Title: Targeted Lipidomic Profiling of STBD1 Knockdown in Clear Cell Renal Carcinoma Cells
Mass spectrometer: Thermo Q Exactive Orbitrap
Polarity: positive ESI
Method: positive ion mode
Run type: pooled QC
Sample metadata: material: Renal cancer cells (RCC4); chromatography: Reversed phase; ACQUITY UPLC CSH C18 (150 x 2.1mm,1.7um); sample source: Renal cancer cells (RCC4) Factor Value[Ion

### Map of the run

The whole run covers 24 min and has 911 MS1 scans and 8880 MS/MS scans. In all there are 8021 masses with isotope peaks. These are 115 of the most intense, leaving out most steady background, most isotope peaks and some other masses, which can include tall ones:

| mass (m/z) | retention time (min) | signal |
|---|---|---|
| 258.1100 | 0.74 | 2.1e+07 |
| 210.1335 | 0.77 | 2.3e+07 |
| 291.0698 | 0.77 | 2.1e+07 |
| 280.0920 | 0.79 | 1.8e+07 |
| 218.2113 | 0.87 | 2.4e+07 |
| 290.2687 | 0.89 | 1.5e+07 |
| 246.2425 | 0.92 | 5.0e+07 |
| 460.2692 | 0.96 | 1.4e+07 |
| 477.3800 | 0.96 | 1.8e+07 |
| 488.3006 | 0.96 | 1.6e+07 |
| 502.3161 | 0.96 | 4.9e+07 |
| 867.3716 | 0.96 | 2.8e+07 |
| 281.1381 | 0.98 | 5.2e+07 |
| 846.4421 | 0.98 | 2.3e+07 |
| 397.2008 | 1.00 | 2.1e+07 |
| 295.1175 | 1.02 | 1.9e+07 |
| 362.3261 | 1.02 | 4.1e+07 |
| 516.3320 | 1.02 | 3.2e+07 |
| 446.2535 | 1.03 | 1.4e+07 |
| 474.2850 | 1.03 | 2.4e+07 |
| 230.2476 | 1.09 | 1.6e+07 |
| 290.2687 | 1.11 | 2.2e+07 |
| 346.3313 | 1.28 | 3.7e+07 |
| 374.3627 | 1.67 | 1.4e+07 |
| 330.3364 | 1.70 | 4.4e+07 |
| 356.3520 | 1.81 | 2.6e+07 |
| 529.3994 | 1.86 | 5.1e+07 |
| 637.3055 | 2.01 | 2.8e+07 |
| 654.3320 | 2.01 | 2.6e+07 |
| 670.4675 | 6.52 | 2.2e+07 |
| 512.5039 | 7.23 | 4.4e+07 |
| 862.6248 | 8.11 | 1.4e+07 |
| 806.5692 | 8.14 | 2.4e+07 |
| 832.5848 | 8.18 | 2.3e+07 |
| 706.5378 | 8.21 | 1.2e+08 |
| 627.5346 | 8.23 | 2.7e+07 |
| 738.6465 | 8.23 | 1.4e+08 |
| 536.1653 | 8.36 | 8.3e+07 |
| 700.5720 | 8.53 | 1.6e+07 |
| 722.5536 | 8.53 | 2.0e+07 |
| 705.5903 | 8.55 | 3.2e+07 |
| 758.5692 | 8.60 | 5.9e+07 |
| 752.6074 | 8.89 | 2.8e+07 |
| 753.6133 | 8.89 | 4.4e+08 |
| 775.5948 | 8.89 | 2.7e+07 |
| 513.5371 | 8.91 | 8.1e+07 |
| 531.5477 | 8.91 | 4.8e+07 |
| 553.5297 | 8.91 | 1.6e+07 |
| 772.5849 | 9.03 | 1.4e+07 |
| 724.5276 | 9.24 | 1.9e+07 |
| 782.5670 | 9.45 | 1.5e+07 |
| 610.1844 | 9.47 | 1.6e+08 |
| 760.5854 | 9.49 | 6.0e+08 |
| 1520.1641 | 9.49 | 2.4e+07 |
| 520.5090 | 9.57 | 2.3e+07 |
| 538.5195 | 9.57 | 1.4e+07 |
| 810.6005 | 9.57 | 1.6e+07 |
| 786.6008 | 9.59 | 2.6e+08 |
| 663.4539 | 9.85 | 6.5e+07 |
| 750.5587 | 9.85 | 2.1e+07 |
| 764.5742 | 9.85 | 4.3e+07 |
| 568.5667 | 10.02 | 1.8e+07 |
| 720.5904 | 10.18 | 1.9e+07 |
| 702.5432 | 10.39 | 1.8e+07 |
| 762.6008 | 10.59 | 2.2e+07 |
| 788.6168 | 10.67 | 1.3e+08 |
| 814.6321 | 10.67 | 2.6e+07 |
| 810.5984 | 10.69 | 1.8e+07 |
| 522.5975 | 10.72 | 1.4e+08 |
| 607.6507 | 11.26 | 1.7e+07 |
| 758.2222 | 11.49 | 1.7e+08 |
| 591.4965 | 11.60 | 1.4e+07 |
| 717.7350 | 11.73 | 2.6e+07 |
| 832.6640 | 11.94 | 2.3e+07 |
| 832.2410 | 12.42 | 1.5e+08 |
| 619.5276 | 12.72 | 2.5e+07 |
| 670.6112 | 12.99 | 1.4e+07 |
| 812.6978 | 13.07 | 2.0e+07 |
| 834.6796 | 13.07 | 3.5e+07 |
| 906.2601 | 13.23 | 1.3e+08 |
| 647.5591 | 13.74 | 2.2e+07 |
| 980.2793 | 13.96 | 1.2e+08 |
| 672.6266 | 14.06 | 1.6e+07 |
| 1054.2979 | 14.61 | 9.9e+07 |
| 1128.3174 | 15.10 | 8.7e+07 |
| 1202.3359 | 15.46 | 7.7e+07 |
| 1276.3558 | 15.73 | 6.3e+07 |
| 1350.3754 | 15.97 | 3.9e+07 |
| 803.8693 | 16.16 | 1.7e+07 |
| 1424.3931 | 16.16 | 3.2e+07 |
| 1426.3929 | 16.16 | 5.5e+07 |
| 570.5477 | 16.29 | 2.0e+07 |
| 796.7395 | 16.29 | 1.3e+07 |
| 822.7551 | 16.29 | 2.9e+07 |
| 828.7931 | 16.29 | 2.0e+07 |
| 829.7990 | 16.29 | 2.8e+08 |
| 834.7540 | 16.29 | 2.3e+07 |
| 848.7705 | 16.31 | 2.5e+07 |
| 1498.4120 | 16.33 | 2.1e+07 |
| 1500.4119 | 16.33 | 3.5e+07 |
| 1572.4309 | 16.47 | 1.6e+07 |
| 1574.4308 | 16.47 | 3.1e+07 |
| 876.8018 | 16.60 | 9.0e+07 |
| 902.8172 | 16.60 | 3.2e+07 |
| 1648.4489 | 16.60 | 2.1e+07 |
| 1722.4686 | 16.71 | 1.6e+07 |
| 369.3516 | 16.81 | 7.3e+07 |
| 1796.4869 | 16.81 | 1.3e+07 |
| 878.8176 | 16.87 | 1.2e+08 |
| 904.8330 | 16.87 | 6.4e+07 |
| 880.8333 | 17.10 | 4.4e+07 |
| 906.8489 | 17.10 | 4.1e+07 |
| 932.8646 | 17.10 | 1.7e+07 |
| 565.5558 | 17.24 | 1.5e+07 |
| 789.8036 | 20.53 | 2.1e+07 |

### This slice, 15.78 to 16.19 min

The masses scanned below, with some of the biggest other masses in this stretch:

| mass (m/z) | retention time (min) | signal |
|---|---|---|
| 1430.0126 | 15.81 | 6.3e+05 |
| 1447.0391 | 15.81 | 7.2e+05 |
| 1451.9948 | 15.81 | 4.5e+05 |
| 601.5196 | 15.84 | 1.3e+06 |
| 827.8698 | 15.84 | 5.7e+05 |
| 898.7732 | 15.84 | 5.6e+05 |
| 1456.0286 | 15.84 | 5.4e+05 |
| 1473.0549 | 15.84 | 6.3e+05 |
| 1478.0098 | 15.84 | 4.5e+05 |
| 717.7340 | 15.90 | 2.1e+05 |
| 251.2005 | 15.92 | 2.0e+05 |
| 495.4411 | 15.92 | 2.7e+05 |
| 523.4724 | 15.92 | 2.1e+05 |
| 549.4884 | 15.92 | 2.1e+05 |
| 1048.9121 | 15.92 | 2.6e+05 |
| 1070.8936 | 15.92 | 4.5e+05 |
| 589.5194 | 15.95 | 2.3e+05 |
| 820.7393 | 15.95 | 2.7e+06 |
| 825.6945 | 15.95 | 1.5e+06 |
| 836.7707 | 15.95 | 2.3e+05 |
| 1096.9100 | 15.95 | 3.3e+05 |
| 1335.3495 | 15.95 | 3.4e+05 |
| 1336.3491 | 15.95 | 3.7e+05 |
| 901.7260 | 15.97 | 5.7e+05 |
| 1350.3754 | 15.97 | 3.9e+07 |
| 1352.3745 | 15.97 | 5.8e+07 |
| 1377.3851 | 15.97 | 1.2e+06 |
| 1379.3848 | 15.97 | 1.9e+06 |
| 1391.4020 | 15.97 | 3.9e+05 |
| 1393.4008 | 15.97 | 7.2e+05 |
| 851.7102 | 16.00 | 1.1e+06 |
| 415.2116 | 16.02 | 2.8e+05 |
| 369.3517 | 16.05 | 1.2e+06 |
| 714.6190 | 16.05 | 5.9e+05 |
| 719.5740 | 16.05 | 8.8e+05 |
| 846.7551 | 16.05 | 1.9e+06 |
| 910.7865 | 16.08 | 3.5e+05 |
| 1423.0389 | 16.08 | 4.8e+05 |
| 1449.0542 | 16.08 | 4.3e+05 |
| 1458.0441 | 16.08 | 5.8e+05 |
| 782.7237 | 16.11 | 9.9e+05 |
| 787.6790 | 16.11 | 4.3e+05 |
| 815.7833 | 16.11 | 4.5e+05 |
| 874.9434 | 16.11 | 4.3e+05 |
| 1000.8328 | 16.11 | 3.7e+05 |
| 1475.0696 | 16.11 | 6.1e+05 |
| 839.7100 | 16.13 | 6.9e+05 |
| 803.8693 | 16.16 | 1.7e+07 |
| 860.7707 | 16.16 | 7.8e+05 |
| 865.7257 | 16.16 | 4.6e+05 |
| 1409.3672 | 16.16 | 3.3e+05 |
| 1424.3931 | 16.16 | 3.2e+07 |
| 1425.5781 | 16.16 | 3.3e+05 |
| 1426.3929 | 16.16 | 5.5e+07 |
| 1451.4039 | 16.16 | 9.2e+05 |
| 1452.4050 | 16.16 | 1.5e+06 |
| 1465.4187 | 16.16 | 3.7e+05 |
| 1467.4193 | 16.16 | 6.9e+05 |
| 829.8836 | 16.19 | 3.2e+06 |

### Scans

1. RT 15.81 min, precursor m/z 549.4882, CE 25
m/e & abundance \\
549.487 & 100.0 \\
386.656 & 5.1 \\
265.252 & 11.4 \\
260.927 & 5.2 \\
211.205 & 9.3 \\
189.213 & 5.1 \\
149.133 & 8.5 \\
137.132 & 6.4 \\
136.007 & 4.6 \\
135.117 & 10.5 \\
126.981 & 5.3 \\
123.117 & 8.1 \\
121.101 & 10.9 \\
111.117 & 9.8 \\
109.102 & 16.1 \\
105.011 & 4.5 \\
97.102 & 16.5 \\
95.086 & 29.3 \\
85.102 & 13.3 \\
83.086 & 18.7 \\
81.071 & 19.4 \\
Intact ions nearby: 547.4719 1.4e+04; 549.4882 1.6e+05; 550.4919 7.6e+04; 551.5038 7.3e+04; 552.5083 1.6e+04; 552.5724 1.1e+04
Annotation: C35H65O4+; most likely C35H66O5 as [M+H-H2O]+. No structure assigned. Likely class: Glycerolipids.
Peak formulas, by exact mass: 81.071 C6H9+; 83.086 C6H11+; 85.102 C6H13+; 95.086 C7H11+; 97.102 C7H13+; 109.102 C8H13+; 111.117 C8H15+; 121.101 C9H13+; 123.117 C9H15+; 135.117 C10H15+; 137.132 C10H17+; 149.133 C11H17+; 549.487 precursor

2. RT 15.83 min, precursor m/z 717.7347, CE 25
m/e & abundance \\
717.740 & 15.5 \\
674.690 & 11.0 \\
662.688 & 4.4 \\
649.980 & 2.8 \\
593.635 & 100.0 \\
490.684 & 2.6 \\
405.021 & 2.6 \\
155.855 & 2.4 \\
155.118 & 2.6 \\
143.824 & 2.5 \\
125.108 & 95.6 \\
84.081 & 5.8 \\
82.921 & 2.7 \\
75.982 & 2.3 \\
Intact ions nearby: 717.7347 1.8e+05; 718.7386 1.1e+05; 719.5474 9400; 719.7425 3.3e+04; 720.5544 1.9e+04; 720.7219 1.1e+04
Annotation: Low-mass fragments fit 125.108 C7H13N2+, 84.081 C5H10N+.

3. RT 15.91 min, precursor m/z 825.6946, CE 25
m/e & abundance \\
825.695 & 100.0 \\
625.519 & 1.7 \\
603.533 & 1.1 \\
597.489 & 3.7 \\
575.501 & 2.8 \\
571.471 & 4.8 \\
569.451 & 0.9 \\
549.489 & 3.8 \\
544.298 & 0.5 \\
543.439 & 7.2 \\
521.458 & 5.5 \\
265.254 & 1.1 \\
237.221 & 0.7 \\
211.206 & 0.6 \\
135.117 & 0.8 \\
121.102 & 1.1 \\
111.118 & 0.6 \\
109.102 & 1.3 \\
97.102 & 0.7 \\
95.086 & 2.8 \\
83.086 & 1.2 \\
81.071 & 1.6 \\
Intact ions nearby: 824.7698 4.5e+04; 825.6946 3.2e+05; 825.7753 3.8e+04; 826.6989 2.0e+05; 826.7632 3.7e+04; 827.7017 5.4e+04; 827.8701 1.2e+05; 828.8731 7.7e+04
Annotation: The ion is C51H94NaO6+. Likely class: Glycerolipids.
Peak formulas, by exact mass: 81.071 C6H9+; 83.086 C6H11+; 95.086 C7H11+; 97.102 C7H13+; 109.102 C8H13+; 111.118 C8H15+; 121.102 C9H13+; 135.117 C10H15+; 211.206 C14H27O+; 237.221 C14H30NaO+; 265.254 C18H33O+; 571.471 C35H64NaO4+; 597.489 C37H66NaO4+; 625.519 C39H70NaO4+; 825.695 precursor

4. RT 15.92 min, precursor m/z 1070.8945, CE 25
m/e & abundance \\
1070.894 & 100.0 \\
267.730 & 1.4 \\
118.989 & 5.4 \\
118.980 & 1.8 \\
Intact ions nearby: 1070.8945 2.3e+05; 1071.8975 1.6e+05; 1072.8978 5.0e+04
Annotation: Tentative composition C64H121NNaO9+. Another ion of the same compound would help confirm this.

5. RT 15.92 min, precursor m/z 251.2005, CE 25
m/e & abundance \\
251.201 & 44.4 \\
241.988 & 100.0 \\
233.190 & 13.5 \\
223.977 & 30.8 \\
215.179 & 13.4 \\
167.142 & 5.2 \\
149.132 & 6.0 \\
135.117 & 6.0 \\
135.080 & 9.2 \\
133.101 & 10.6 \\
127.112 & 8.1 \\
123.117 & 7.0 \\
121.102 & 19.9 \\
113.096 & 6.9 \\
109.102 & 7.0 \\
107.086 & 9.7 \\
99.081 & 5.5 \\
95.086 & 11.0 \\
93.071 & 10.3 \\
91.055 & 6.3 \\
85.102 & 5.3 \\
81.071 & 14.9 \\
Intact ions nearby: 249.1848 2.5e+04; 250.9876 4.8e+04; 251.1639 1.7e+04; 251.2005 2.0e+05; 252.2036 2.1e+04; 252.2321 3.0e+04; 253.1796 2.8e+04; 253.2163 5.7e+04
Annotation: The ion is C16H27O2+.

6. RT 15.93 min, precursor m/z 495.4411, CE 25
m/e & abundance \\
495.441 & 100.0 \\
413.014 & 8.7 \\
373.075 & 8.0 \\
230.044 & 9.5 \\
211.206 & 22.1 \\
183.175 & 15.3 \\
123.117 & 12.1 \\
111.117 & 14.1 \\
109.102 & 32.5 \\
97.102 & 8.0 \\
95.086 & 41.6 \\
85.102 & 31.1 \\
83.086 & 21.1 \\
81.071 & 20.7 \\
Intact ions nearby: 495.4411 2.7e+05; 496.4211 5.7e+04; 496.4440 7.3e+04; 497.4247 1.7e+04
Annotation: Tentative composition C31H59O4+.
Peak formulas, by exact mass: 81.071 C6H9+; 83.086 C6H11+; 85.102 C6H13+; 95.086 C7H11+; 97.102 C7H13+; 109.102 C8H13+; 111.117 C8H15+; 123.117 C9H15+; 183.175 C12H23O+; 211.206 C14H27O+; 495.441 precursor

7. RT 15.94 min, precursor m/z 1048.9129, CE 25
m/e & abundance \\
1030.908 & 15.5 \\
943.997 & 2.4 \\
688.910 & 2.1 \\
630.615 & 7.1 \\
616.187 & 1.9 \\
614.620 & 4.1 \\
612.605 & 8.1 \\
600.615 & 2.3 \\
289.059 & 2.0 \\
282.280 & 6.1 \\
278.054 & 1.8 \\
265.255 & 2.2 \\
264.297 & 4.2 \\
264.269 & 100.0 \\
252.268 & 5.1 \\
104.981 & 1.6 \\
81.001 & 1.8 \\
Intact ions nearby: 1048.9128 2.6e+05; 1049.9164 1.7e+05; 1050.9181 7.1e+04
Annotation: Likely the lipid HexCer 58:3;O3 (C64H121NO9, [M+H]+).
Peak formulas, by exact mass: 264.269 C18H34N+; 282.280 C18H36NO+; 1030.908 C64H120NO8+ (loss of H2O)

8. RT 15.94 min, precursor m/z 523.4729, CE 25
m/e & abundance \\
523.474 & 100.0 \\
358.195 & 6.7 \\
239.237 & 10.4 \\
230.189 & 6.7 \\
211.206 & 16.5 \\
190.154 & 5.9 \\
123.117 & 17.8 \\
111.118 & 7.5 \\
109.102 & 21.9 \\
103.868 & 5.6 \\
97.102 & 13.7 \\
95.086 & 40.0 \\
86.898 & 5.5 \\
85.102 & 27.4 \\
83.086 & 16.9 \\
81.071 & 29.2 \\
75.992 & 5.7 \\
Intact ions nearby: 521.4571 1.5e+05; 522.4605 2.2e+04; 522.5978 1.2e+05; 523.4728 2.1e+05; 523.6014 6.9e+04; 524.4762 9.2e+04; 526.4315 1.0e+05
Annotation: Tentative composition C33H63O4+.
Peak formulas, by exact mass: 81.071 C6H9+; 83.086 C6H11+; 85.102 C6H13+; 95.086 C7H11+; 97.102 C7H13+; 109.102 C8H13+; 111.118 C8H15+; 123.117 C9H15+; 211.206 C14H27O+; 239.237 C16H31O+; 523.474 precursor

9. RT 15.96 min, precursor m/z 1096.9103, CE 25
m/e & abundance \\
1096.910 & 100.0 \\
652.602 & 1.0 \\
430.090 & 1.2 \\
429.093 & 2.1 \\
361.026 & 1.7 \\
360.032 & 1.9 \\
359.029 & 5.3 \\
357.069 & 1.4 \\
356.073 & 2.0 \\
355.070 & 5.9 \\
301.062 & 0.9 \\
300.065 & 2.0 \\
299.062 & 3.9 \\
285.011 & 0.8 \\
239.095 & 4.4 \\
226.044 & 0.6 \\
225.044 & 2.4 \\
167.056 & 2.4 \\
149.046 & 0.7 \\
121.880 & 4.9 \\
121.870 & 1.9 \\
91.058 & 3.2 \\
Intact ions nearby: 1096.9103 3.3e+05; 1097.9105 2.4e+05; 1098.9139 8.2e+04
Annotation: Likely siloxane background ion.

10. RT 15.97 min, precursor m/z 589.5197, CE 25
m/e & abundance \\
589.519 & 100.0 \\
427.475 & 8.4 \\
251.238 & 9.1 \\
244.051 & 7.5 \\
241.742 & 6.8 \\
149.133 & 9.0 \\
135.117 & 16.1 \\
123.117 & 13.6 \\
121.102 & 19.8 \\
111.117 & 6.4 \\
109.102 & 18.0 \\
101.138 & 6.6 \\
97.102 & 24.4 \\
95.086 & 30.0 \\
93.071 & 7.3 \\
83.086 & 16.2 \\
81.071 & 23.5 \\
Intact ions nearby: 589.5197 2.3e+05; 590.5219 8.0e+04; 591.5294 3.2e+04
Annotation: The ion is C38H69O4+. Likely class: Glycerolipids.
Peak formulas, by exact mass: 81.071 C6H9+; 83.086 C6H11+; 93.071 C7H9+; 95.086 C7H11+; 97.102 C7H13+; 109.102 C8H13+; 111.117 C8H15+; 121.102 C9H13+; 123.117 C9H15+; 135.117 C10H15+; 149.133 C11H17+; 251.238 C17H31O+; 589.519 precursor

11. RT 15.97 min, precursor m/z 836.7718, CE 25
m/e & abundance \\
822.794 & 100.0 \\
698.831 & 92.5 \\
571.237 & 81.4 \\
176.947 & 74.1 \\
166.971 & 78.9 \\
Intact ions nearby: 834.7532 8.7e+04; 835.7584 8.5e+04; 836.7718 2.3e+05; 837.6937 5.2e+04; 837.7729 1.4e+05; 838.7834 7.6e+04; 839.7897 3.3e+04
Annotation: Tentative composition C52H102NO6+. A better scan would help confirm this. Much of the strong signal is not assigned to this ion.

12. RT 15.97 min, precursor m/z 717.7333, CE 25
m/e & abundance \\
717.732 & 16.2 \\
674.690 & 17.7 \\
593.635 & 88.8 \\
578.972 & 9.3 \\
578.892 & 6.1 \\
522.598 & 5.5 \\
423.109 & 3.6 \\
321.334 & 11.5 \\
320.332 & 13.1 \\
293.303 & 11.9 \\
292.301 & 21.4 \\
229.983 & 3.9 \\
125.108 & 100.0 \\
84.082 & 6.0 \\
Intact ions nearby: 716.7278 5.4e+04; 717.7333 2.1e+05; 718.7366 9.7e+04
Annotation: Low-mass fragments fit 125.108 C7H13N2+, 84.082 C5H10N+.

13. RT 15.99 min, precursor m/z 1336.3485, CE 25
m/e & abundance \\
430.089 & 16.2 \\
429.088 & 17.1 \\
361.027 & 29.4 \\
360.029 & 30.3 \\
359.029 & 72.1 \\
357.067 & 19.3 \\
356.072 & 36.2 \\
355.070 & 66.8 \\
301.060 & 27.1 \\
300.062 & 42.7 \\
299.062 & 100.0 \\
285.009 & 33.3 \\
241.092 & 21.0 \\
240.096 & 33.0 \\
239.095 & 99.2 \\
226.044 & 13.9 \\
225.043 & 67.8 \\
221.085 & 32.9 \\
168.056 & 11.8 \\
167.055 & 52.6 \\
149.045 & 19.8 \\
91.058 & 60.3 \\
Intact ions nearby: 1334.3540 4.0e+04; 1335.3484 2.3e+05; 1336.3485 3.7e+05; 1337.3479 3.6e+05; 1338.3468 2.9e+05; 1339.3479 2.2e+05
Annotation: Likely siloxane background ion.

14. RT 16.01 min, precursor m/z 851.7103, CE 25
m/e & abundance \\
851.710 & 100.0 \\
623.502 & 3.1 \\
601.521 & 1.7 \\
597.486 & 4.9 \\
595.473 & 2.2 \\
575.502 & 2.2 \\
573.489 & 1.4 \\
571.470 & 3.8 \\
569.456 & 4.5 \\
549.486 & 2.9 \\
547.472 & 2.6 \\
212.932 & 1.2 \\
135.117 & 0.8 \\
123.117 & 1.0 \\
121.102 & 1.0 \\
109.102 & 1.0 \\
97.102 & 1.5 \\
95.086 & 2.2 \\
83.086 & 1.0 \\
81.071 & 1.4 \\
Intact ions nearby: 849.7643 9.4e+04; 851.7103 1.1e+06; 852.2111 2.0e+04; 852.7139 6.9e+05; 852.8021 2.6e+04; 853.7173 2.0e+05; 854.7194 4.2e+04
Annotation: C53H96NaO6+; most likely C53H96O6 as [M+Na]+. No structure assigned. Likely class: Glycerolipids.
Peak formulas, by exact mass: 81.071 C6H9+; 83.086 C6H11+; 95.086 C7H11+; 97.102 C7H13+; 109.102 C8H13+; 121.102 C9H13+; 123.117 C9H15+; 135.117 C10H15+; 547.472 C33H64NaO4+; 569.456 C35H62NaO4+; 575.502 C35H68NaO4+; 595.473 C37H64NaO4+; 597.486 C37H66NaO4+; 623.502 C39H68NaO4+; 851.710 precursor

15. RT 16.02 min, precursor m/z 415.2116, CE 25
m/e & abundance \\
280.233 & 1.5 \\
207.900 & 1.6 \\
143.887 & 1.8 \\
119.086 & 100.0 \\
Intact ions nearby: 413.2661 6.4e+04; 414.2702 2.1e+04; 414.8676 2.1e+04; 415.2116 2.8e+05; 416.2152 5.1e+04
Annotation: Tentative composition C24H31O6+.
Peak formulas, by exact mass: 119.086 C9H11+

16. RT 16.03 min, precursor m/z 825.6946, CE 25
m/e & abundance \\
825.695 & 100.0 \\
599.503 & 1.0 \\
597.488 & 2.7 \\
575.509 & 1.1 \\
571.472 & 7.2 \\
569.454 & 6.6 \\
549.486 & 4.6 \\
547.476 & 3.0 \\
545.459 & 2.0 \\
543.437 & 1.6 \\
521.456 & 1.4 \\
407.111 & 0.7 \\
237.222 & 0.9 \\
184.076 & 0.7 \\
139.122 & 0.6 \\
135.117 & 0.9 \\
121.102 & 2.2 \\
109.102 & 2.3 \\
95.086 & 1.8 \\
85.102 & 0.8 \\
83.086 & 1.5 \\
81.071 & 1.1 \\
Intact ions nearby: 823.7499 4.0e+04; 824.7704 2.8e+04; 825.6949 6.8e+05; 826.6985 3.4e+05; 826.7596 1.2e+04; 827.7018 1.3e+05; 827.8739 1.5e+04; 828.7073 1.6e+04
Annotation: Tentative composition C51H94NaO6+.
Peak formulas, by exact mass: 81.071 C6H9+; 83.086 C6H11+; 85.102 C6H13+; 95.086 C7H11+; 109.102 C8H13+; 121.102 C9H13+; 135.117 C10H15+; 237.222 C16H29O+; 521.456 C31H62NaO4+; 545.459 C35H61O4+; 547.476 C35H63O4+; 571.472 C35H64NaO4+; 597.488 C37H66NaO4+; 599.503 C37H68NaO4+; 825.695 precursor

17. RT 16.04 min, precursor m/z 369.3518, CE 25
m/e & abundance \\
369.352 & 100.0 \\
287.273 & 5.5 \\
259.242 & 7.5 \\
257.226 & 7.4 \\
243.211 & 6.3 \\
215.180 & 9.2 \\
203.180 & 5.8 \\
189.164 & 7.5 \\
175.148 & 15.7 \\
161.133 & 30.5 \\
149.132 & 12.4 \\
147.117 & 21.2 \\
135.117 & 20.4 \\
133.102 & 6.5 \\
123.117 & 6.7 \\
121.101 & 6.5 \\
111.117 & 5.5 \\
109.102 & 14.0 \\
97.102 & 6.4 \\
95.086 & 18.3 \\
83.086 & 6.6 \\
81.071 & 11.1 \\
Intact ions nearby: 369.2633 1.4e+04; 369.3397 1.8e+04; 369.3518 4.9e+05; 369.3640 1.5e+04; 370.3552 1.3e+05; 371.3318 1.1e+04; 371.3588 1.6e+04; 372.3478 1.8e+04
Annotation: The ion is C27H45+. Likely class: Steroids and steroid derivatives. Possibly formed in the source.
Peak formulas, by exact mass: 81.071 C6H9+; 83.086 C6H11+; 95.086 C7H11+; 97.102 C7H13+; 109.102 C8H13+; 111.117 C8H15+; 121.101 C9H13+; 123.117 C9H15+; 133.102 C10H13+; 135.117 C10H15+; 147.117 C11H15+; 149.132 C11H17+; 161.133 C12H17+; 175.148 C13H19+ (loss of C14H26); 189.164 C14H21+ (loss of C13H24); 203.180 C15H23+ (loss of C12H22); 215.180 C16H23+ (loss of C11H22); 369.352 precursor

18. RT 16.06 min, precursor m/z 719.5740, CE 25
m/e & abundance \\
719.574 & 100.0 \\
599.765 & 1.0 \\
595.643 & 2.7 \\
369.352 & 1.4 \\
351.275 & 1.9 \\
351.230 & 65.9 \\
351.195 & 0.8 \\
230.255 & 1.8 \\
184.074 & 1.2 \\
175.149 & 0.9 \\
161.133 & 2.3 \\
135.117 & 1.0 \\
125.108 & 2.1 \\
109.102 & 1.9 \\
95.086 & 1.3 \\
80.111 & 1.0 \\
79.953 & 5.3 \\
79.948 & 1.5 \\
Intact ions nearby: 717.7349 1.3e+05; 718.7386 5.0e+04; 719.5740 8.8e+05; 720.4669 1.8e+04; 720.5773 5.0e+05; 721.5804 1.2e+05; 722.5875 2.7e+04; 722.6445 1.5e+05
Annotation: Tentative composition C49H76NaO2+.

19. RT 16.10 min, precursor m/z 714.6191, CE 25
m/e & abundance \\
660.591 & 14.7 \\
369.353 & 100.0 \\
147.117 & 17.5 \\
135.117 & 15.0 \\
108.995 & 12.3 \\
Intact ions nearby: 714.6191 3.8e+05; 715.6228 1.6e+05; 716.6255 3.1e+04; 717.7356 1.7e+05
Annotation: Lipid: CE 22:6 (C49H76O2, [M+NH4]+). The chain is known only by its carbons and double bonds.
Peak formulas, by exact mass: 135.117 C10H15+; 147.117 C11H15+; 369.353 C27H45+

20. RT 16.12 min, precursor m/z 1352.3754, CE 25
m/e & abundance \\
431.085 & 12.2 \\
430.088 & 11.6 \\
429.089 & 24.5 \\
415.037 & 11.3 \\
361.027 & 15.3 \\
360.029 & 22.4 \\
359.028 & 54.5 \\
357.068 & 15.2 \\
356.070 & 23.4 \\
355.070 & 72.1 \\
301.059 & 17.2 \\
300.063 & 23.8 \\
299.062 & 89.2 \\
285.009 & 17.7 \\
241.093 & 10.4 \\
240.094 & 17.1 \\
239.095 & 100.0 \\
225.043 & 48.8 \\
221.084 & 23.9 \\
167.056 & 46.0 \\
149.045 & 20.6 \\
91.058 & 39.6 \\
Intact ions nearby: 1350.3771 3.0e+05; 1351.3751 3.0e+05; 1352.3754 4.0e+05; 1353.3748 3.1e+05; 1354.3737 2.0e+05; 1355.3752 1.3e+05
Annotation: Likely siloxane background ion.

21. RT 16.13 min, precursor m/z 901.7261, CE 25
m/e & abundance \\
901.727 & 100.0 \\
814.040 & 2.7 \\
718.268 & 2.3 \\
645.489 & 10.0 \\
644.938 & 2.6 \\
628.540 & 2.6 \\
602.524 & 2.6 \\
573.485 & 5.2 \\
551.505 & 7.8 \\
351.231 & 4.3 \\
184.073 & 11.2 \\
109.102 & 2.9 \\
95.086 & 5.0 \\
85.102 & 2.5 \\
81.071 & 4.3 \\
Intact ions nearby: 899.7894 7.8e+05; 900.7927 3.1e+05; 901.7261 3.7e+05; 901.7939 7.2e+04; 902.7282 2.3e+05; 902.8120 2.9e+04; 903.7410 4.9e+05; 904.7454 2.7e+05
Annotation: Low-mass fragments fit 95.086 C7H11+, 81.071 C6H9+.

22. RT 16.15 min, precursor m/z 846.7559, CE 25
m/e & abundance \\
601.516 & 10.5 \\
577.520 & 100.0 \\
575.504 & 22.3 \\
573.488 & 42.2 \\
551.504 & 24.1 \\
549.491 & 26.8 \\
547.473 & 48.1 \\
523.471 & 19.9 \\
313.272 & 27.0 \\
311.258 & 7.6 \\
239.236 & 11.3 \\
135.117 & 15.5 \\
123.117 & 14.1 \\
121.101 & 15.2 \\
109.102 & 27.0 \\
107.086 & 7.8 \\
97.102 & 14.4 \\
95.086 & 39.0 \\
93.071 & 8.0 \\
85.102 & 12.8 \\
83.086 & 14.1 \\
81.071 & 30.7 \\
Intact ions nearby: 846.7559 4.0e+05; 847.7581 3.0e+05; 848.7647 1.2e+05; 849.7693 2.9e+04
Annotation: Comes out with scan 14, and together they fit one molecule, C53H96O6, as [M+Na]+ there and [M+NH4]+ here. triacylglycerol; TG 50:3; C53H96O6; [M+NH4]+.
Peak formulas, by exact mass: 81.071 C6H9+; 83.086 C6H11+; 85.102 C6H13+; 93.071 C7H9+; 95.086 C7H11+; 97.102 C7H13+; 107.086 C8H11+; 109.102 C8H13+; 121.101 C9H13+; 123.117 C9H15+; 135.117 C10H15+; 549.491 C35H65O4+; 577.520 C37H69O4+

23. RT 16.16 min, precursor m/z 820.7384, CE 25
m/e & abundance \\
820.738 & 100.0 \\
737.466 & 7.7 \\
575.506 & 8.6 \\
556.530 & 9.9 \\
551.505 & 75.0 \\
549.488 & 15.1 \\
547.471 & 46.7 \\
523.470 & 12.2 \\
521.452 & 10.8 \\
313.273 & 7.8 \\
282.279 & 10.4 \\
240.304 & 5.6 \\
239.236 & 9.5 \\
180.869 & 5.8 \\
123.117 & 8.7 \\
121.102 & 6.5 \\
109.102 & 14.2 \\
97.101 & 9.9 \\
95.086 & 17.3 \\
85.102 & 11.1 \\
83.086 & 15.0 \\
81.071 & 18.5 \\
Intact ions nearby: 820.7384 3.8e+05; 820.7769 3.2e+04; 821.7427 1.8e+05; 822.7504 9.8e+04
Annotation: C51H98NO6+; most likely C51H94O6 as [M+NH4]+. No structure assigned. Likely class: Glycerolipids.
Peak formulas, by exact mass: 81.071 C6H9+; 83.086 C6H11+; 85.102 C6H13+; 95.086 C7H11+; 97.101 C7H13+; 109.102 C8H13+; 121.102 C9H13+; 123.117 C9H15+; 551.505 C35H67O4+; 575.506 C37H67O4+; 820.738 precursor

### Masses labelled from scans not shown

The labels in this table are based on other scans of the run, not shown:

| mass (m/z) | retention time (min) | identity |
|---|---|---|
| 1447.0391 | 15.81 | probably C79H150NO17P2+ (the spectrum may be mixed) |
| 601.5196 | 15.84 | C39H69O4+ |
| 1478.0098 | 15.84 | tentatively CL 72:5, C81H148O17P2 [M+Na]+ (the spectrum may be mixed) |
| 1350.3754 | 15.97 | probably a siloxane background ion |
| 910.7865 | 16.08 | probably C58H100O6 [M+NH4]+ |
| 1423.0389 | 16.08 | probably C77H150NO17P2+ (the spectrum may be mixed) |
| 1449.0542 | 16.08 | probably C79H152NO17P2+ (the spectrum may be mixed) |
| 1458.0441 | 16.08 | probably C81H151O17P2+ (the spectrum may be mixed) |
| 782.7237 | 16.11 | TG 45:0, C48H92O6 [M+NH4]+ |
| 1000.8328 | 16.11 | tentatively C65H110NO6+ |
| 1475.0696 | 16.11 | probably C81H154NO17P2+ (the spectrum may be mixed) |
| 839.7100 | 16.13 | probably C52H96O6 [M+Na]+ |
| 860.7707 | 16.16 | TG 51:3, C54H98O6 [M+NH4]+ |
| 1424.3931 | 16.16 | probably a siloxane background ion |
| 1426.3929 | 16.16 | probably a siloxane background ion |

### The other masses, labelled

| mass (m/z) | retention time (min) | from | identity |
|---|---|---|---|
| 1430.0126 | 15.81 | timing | probably [M+H]+ of the molecule that gives 1447.0391 (C79H146O17P2) |
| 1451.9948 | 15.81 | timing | probably [M+Na]+ of the molecule that gives 1447.0391 (C79H146O17P2) |
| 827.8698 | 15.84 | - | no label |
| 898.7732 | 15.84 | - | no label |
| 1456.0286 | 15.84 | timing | probably [M+H]+ of the molecule that gives 1478.0098 (tentatively CL 72:5) |
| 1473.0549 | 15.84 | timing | probably [M+NH4]+ of the molecule that gives 1478.0098 (tentatively CL 72:5) |
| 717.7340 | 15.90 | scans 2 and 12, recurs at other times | no label (perhaps background, or a peak's tail) |
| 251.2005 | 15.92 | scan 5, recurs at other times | probably C16H27O2+ (perhaps background, or a peak's tail) |
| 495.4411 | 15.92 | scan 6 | tentatively C31H59O4+ |
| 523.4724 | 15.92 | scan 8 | tentatively C33H63O4+ |
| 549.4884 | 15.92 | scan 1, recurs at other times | probably C35H66O5 [M+H-H2O]+ (perhaps background, or a peak's tail) |
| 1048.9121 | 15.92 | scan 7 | likely HexCer 58:3;O3, C64H121NO9 [M+H]+ |
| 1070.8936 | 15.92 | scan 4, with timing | probably [M+Na]+ of the molecule that gives 1048.9121 (likely HexCer 58:3;O3) |
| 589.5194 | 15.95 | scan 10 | C38H69O4+ |
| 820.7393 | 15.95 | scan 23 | probably C51H94O6 [M+NH4]+ |
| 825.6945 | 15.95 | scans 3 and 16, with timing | probably [M+Na]+ of the molecule that gives 820.7393 (C51H94O6) |
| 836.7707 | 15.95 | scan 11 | tentatively C52H102NO6+ (the spectrum may be mixed) |
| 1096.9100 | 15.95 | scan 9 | probably a siloxane background ion |
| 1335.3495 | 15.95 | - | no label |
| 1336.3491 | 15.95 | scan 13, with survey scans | probably an isotope peak of 1335.3495 |
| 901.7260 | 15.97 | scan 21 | no label |
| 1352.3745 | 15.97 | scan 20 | probably a siloxane background ion |
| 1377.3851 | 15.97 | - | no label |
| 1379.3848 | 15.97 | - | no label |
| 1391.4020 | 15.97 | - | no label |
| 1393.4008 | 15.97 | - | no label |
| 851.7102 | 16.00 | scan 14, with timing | probably [M+Na]+ of the molecule that gives 846.7551 (TG 50:3) |
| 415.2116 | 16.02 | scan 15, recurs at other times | tentatively C24H31O6+ (perhaps background, or a peak's tail) |
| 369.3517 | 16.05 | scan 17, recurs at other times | C27H45+ (perhaps background, or a peak's tail) |
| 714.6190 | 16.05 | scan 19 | CE 22:6, C49H76O2 [M+NH4]+ |
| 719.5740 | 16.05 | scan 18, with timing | probably [M+Na]+ of the molecule that gives 714.6190 (CE 22:6) |
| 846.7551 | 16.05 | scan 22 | TG 50:3, C53H96O6 [M+NH4]+ |
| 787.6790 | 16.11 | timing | probably [M+Na]+ of the molecule that gives 782.7237 (TG 45:0) |
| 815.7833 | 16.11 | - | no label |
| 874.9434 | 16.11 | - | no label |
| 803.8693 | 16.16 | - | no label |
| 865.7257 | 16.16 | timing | probably [M+Na]+ of the molecule that gives 860.7707 (TG 51:3) |
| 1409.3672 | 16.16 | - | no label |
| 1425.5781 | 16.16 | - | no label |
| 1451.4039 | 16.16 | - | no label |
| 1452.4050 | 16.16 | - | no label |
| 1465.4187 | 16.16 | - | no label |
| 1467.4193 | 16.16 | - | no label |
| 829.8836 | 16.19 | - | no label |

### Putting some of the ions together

- At 15.81 min, 3 masses probably come from one molecule, C79H146O17P2: 1447.0391 [M+NH4]+, 1430.0126 [M+H]+ and 1451.9948 [M+Na]+.
- At 15.84 min, 3 masses probably come from one molecule, tentatively CL 72:5 (C81H148O17P2): 1478.0098 [M+Na]+, 1456.0286 [M+H]+ and 1473.0549 [M+NH4]+.
- At 15.92 min, 2 masses probably come from one molecule, likely HexCer 58:3;O3 (C64H121NO9): 1048.9121 [M+H]+ and 1070.8936 [M+Na]+.
- At 15.95 min, 2 masses probably come from one molecule, C51H94O6: 820.7393 [M+NH4]+ and 825.6945 [M+Na]+.
- At 16.05 min, 2 masses probably come from one molecule, TG 50:3 (C53H96O6): 846.7551 [M+NH4]+ and 851.7102 [M+Na]+.
- At 16.05 min, 2 masses probably come from one molecule, CE 22:6 (C49H76O2): 714.6190 [M+NH4]+ and 719.5740 [M+Na]+.
- At 16.11 min, 2 masses probably come from one molecule, TG 45:0 (C48H92O6): 782.7237 [M+NH4]+ and 787.6790 [M+Na]+.
- At 16.16 min, 2 masses probably come from one molecule, TG 51:3 (C54H98O6): 860.7707 [M+NH4]+ and 865.7257 [M+Na]+.